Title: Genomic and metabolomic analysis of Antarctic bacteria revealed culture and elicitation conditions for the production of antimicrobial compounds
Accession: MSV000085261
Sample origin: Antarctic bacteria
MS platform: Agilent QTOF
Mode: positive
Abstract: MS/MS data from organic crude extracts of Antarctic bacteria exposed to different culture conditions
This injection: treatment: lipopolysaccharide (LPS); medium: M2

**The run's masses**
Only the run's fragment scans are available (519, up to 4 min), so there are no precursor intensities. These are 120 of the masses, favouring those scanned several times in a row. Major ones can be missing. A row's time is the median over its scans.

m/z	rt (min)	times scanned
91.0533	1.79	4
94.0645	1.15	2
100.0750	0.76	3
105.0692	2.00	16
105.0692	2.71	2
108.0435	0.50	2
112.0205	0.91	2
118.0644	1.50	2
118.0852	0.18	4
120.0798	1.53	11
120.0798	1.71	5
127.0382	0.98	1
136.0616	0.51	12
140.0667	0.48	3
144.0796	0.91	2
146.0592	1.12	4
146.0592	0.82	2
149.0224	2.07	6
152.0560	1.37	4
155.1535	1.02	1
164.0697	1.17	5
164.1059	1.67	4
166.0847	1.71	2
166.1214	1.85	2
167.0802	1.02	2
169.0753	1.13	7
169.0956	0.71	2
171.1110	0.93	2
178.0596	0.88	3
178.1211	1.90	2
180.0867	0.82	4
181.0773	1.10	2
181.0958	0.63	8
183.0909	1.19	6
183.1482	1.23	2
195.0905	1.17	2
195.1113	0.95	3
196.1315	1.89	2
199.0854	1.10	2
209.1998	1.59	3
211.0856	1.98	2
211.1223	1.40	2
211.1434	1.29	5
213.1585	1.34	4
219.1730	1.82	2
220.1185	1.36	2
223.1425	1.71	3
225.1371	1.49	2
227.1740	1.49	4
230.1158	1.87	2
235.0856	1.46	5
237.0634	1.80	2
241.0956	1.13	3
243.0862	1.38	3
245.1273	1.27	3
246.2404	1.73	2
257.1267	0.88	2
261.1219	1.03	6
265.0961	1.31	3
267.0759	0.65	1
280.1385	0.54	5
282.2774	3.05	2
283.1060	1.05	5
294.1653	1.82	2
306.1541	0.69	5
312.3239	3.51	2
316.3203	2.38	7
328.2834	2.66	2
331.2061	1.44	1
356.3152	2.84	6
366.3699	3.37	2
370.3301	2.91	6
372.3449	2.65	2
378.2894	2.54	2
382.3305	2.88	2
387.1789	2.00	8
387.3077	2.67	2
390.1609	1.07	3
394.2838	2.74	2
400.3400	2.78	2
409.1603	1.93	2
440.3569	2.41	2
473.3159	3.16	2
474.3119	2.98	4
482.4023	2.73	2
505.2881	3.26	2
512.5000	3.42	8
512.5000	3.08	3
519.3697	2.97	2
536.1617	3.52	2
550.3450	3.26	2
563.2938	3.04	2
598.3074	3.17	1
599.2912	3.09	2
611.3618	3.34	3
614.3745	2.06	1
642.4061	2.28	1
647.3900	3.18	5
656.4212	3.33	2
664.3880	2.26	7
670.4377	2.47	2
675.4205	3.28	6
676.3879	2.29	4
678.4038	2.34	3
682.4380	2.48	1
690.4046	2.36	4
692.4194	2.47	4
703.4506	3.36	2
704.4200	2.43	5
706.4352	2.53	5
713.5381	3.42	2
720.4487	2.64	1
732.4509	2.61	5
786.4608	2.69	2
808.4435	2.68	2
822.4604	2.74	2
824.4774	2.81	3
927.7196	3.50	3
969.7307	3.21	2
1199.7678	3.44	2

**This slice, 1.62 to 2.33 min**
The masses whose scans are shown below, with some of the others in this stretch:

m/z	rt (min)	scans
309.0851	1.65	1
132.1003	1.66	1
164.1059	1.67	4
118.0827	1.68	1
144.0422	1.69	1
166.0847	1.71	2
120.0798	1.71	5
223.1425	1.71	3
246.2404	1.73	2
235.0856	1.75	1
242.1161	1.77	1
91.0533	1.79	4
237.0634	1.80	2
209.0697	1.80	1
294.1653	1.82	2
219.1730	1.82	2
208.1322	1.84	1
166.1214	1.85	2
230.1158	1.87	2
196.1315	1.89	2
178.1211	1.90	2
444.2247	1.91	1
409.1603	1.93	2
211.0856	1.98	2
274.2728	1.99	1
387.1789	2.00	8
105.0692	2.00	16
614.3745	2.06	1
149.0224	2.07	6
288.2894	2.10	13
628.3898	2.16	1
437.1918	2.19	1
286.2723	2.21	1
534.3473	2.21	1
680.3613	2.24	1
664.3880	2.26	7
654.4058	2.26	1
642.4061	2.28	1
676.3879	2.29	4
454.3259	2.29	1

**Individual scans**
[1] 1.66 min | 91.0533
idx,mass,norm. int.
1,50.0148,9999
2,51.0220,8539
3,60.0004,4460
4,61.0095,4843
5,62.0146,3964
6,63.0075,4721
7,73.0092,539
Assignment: Ion formula probably C7H7+.
Peaks:
51.0220 C4H3+

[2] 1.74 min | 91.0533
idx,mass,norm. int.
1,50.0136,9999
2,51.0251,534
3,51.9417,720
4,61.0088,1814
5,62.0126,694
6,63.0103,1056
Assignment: Ion formula C7H7+; adduct and structure open. This scan alone may not settle the call.

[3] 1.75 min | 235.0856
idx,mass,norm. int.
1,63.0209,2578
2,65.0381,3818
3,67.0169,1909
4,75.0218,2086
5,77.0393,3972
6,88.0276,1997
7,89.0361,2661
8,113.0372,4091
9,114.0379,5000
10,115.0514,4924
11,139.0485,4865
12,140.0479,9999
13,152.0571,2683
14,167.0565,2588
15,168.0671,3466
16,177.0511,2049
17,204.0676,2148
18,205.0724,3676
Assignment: Ion formula C15H11N2O+; adduct and structure open. This scan alone may not settle the call.

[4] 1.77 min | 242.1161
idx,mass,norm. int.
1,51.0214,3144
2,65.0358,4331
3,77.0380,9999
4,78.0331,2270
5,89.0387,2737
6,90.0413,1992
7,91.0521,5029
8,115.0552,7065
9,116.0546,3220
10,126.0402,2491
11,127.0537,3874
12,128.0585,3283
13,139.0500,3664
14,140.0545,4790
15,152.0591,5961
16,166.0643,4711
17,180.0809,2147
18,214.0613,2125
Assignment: Ion formula C15H16NO2+; adduct and structure open. Much of the strong signal is not assigned to this ion.

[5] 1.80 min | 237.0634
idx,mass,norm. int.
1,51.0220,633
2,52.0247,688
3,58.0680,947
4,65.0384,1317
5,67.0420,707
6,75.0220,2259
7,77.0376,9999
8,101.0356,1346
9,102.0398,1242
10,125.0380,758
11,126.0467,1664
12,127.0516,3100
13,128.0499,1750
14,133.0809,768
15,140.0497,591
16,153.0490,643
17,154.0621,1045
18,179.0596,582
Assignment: By mass alone: 128.0499 C9H6N+, 65.0384 C5H5+. No confident formula. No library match.

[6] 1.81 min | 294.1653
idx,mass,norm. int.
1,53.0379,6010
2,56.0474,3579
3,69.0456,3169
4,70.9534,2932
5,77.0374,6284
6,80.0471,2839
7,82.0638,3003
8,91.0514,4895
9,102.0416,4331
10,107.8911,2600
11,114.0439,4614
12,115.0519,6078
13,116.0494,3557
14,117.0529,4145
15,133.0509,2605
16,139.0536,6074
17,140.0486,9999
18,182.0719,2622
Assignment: By mass alone: 117.0529 C5H9O3+, 116.0494 C8H6N+, 69.0456 C3H5N2+. No confident formula. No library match.

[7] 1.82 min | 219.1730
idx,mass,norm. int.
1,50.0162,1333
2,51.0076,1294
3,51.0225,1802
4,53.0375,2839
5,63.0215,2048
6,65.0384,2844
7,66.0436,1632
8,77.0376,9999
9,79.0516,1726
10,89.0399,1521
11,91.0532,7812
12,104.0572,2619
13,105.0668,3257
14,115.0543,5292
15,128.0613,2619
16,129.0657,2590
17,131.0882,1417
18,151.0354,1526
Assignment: Ion formula C15H23O+; adduct and structure open. This scan alone may not settle the call.
Peaks:
51.0225 C4H3+
53.0375 C4H5+
63.0215 C5H3+
65.0384 C5H5+
77.0376 C6H5+
91.0532 C7H7+
115.0543 C9H7+

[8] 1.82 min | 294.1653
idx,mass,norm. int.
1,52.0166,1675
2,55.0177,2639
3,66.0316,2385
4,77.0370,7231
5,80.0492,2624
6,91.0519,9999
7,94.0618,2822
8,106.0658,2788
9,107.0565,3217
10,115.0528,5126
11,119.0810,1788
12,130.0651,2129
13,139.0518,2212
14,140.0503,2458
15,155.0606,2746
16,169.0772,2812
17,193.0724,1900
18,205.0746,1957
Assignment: By mass alone: 130.0651 C9H8N+, 55.0177 C3H3O+, 52.0166 C3H2N+. Often a marker: 130.0651 (indole methylene); isomers are possible. No confident formula. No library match.

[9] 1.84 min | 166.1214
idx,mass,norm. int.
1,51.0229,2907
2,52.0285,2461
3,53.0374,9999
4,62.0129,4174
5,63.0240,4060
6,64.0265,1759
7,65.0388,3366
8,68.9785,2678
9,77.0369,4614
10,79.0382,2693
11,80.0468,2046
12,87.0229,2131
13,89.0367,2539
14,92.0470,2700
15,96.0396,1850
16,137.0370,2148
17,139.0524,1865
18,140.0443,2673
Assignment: Ion formula probably C10H16NO+. Much of the strong signal is not assigned to this ion.

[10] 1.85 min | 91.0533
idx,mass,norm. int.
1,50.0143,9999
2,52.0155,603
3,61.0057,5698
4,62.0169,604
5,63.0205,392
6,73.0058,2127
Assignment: Ion formula probably C7H7+.

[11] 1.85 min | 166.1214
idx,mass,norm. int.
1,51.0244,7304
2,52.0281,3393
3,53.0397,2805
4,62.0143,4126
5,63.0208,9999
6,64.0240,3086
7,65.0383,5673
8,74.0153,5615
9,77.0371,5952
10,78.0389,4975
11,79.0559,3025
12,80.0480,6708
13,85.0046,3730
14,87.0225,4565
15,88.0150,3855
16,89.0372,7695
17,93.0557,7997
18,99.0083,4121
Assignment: Ion formula probably C10H16NO+.
Peaks:
51.0244 C4H3+
53.0397 C4H5+
65.0383 C5H5+
77.0371 C6H5+
80.0480 C5H6N+
89.0372 C7H5+

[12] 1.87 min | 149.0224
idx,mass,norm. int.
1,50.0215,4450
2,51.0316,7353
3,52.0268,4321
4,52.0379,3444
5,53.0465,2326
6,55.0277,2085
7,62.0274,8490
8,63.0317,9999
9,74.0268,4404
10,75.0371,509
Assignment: Ion formula probably C8H5O3+. Much of the strong signal is not assigned to this ion.

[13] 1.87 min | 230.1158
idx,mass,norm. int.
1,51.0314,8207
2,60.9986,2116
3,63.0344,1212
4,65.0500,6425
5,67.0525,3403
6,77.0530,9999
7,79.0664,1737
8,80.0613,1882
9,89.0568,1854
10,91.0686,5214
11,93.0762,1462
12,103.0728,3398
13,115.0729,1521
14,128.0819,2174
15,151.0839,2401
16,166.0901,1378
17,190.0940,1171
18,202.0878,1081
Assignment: Ion formula probably C12H17NNaO2+. Another ion of the same compound would help confirm this. Much of the strong signal is not assigned to this ion.

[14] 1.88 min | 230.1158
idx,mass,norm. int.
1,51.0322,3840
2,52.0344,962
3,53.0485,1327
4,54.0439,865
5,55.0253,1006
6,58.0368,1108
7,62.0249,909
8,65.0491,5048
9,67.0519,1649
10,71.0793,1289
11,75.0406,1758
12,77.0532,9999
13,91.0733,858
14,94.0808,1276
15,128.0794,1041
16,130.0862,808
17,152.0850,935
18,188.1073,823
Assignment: Ion formula probably C12H17NNaO2+. Another ion of the same compound would help confirm this. Much of the strong signal is not assigned to this ion.

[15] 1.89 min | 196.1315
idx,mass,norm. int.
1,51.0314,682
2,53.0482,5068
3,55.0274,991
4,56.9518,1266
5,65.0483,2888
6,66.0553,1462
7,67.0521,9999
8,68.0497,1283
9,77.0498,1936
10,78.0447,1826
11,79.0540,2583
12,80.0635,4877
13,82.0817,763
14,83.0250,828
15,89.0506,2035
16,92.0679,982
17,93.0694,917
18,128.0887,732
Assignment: By mass alone: 68.0497 C4H6N+. No confident formula. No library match.

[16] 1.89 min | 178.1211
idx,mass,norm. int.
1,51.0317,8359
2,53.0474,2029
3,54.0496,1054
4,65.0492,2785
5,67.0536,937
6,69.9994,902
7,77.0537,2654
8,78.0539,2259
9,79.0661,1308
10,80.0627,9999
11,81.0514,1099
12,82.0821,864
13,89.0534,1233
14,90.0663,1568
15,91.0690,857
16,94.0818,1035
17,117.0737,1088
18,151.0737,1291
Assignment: No confident formula. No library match.

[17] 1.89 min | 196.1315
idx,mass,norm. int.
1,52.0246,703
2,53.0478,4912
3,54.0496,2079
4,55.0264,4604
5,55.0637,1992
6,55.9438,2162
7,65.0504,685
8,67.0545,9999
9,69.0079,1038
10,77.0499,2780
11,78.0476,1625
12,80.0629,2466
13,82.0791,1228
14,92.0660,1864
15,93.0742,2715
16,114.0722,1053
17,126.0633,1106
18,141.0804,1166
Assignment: By mass alone: 67.0545 C5H7+. No confident formula. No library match.

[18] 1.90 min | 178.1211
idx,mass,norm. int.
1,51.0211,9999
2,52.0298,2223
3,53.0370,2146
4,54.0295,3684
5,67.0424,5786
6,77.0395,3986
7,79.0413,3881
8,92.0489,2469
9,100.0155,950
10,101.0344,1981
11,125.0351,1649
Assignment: Candidate ion formulas, none certain: C11H16NO+ 0.65. The first would be C11H15NO as [M+H]+. If C11H16NO+: fragment formulas: 92.0489 C6H6N+, 77.0395 C6H5+, 53.0370 C4H5+, 51.0211 C4H3+. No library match.

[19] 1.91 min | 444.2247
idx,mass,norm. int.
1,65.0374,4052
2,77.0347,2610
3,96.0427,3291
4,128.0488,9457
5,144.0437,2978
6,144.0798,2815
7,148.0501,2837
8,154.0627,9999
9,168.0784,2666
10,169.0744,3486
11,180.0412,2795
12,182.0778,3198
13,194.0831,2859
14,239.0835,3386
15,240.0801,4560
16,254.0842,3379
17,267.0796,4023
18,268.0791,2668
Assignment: No confident formula. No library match.

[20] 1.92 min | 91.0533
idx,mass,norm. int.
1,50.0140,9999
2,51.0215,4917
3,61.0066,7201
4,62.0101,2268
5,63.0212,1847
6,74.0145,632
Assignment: Ion formula probably C7H7+.
Peaks:
51.0215 C4H3+
63.0212 C5H3+

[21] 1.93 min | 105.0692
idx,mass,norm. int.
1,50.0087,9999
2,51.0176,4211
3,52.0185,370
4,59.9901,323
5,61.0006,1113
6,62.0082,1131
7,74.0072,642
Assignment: Ion formula C8H9+; adduct and structure open. Much of the strong signal is not assigned to this ion.

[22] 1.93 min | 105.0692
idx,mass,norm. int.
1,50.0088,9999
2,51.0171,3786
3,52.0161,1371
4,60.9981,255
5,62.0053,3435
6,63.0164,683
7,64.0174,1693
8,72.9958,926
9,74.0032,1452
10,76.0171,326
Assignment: Ion formula C8H9+; adduct and structure open. Much of the strong signal is not assigned to this ion.

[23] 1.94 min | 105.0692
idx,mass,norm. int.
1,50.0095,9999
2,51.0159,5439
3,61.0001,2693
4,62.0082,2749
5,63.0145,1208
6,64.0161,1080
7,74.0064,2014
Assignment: Ion formula C8H9+; adduct and structure open. Much of the strong signal is not assigned to this ion.

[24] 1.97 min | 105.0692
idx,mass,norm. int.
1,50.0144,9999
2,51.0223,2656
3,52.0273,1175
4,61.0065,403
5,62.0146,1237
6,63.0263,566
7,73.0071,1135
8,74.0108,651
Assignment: Ion formula C8H9+; adduct and structure open.
Peaks:
51.0223 C4H3+

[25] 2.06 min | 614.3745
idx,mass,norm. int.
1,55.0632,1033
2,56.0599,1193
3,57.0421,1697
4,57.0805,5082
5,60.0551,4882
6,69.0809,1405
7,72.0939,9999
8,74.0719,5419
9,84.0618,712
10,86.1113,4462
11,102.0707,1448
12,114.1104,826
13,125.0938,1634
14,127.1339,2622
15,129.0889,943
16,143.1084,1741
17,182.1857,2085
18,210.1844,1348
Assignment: By mass alone: 74.0719 C2H8N3+. No confident formula. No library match.

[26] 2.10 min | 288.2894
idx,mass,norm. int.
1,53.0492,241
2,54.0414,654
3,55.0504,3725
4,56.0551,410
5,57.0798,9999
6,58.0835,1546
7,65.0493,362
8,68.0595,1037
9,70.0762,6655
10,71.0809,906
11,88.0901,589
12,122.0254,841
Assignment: Ion formula C17H38NO2+; adduct and structure open. This scan alone may not settle the call. Much of the strong signal is not assigned to this ion.

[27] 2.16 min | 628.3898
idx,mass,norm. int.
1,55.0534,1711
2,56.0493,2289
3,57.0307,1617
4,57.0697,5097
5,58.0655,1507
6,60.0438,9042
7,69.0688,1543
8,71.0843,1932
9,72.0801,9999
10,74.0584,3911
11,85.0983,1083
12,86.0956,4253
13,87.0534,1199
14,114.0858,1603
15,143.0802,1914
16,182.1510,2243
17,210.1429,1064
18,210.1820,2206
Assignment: By mass alone: 87.0534 C3H7N2O+, 86.0956 C5H12N+, 74.0584 C3H8NO+, 72.0801 C4H10N+, 71.0843 C5H11+, 69.0688 C5H9+, 60.0438 C2H6NO+, 58.0655 C3H8N+, 57.0697 C4H9+, 56.0493 C3H6N+, 55.0534 C4H7+. Often a marker: 86.0956 (leucine or isoleucine immonium); isomers are possible. No confident formula. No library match.

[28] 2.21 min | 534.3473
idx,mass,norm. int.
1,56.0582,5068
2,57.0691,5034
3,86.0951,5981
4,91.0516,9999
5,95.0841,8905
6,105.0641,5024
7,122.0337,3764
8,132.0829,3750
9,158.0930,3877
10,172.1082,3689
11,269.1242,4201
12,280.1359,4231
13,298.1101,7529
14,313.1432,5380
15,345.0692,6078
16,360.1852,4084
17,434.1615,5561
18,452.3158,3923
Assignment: By mass alone: 105.0641 C3H9N2O2+, 86.0951 C5H12N+, 57.0691 C4H9+. Often a marker: 86.0951 (leucine or isoleucine immonium); isomers are possible. No confident formula. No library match.

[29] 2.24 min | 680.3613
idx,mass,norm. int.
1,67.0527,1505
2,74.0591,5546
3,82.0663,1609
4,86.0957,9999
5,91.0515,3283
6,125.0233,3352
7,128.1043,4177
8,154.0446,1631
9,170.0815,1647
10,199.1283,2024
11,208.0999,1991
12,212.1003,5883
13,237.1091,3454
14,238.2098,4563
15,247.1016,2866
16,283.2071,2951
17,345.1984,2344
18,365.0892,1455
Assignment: Ion formula probably C31H55KN5O9+. Another ion of the same compound would help confirm this.
Peaks:
67.0527 C5H7+
74.0591 C3H8NO+
82.0663 C5H8N+
86.0957 C5H12N+
91.0515 C2H7N2O2+
170.0815 C8H12NO3+
247.1016 C8H15N4O5+
283.2071 C20H27O+

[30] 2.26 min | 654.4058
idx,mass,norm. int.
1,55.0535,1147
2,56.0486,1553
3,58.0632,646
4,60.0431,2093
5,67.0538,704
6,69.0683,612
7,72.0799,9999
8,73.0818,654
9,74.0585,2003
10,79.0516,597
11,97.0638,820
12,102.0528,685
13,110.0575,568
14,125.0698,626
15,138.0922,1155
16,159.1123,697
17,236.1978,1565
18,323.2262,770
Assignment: [M+H]+ of C32H55N5O9; a weak lead is Stephensiolide E, CCCCCCC=CCCCC(=O)NC1C(=O)NC(CO)C(=O)NC(CO)C(=O)NC(C(C)C)C(=O)NC(C(C)C)C(=O)OC1C or something close to it.
Ranked candidates for C32H55N5O9 [M+H]+:
Stephensiolide E, CCCCCCC=CCCCC(=O)NC1C(=O)NC(CO)C(=O)NC(CO)C(=O)NC(C(C)C)C(=O)NC(C(C)C)C(=O)OC1C, p=0.34
not listed, p=0.66
Peaks:
55.0535 C4H7+
56.0486 C3H6N+
67.0538 C5H7+
69.0683 C5H9+
72.0799 C4H10N+
97.0638 C6H9O+
125.0698 C6H9N2O+
138.0922 C8H12NO+
159.1123 C7H15N2O2+
323.2262 C13H31N4O5+

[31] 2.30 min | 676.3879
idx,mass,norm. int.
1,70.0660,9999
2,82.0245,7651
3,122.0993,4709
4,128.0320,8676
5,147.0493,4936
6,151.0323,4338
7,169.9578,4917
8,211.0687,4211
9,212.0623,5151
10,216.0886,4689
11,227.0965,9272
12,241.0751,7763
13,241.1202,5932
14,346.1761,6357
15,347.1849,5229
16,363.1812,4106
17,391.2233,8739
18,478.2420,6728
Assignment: Appears at about the same time as scan 30, and the two masses fit one molecule, C32H55N5O9, as [M+H]+ there and [M+Na]+ here. That would make the ion C32H55N5NaO9+.
Peaks:
70.0660 C4H8N+
128.0320 C3H7NNaO3+
227.0965 C5H15N4O6+

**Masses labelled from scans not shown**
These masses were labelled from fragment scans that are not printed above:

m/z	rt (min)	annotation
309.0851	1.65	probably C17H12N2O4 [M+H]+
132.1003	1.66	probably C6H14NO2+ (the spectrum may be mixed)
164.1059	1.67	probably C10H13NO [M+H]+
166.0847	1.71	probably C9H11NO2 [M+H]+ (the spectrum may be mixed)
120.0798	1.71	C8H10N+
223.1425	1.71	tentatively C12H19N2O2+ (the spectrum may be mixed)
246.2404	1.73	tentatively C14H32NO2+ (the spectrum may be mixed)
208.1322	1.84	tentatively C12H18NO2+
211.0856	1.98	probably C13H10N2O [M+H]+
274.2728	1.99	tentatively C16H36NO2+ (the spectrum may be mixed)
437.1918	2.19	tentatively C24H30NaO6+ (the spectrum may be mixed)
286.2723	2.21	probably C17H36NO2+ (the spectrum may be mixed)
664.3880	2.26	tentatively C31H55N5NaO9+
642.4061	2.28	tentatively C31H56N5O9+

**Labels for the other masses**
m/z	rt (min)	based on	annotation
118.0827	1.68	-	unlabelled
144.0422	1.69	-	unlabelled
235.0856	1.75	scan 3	probably C15H11N2O+
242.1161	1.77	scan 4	probably C15H16NO2+ (the spectrum may be mixed)
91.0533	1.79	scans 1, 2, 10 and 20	tentatively C7H7+
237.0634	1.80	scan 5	unlabelled
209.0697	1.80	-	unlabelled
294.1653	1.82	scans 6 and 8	unlabelled
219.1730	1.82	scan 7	probably C15H23O+
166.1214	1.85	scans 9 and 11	tentatively C10H16NO+ (the spectrum may be mixed)
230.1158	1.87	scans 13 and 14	tentatively C12H17NNaO2+ (the spectrum may be mixed)
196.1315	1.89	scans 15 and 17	unlabelled
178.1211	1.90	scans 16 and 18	unlabelled
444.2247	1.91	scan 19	unlabelled
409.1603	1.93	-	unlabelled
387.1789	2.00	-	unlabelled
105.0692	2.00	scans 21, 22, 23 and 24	probably C8H9+ (the spectrum may be mixed)
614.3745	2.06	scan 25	unlabelled
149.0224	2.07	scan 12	tentatively C8H5O3+ (the spectrum may be mixed)
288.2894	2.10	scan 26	probably C17H38NO2+ (the spectrum may be mixed)
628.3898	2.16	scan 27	unlabelled
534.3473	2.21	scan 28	unlabelled
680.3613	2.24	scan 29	tentatively C31H55KN5O9+
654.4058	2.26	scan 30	tentatively Stephensiolide E or an isomer, C32H55N5O9 [M+H]+
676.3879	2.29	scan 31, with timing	probably [M+Na]+ of the molecule that gives 654.4058 (tentatively Stephensiolide E or an isomer)
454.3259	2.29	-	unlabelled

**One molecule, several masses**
- At 2.26 min, 2 masses probably come from one molecule, tentatively Stephensiolide E or an isomer (C32H55N5O9): 654.4058 [M+H]+ and 676.3879 [M+Na]+.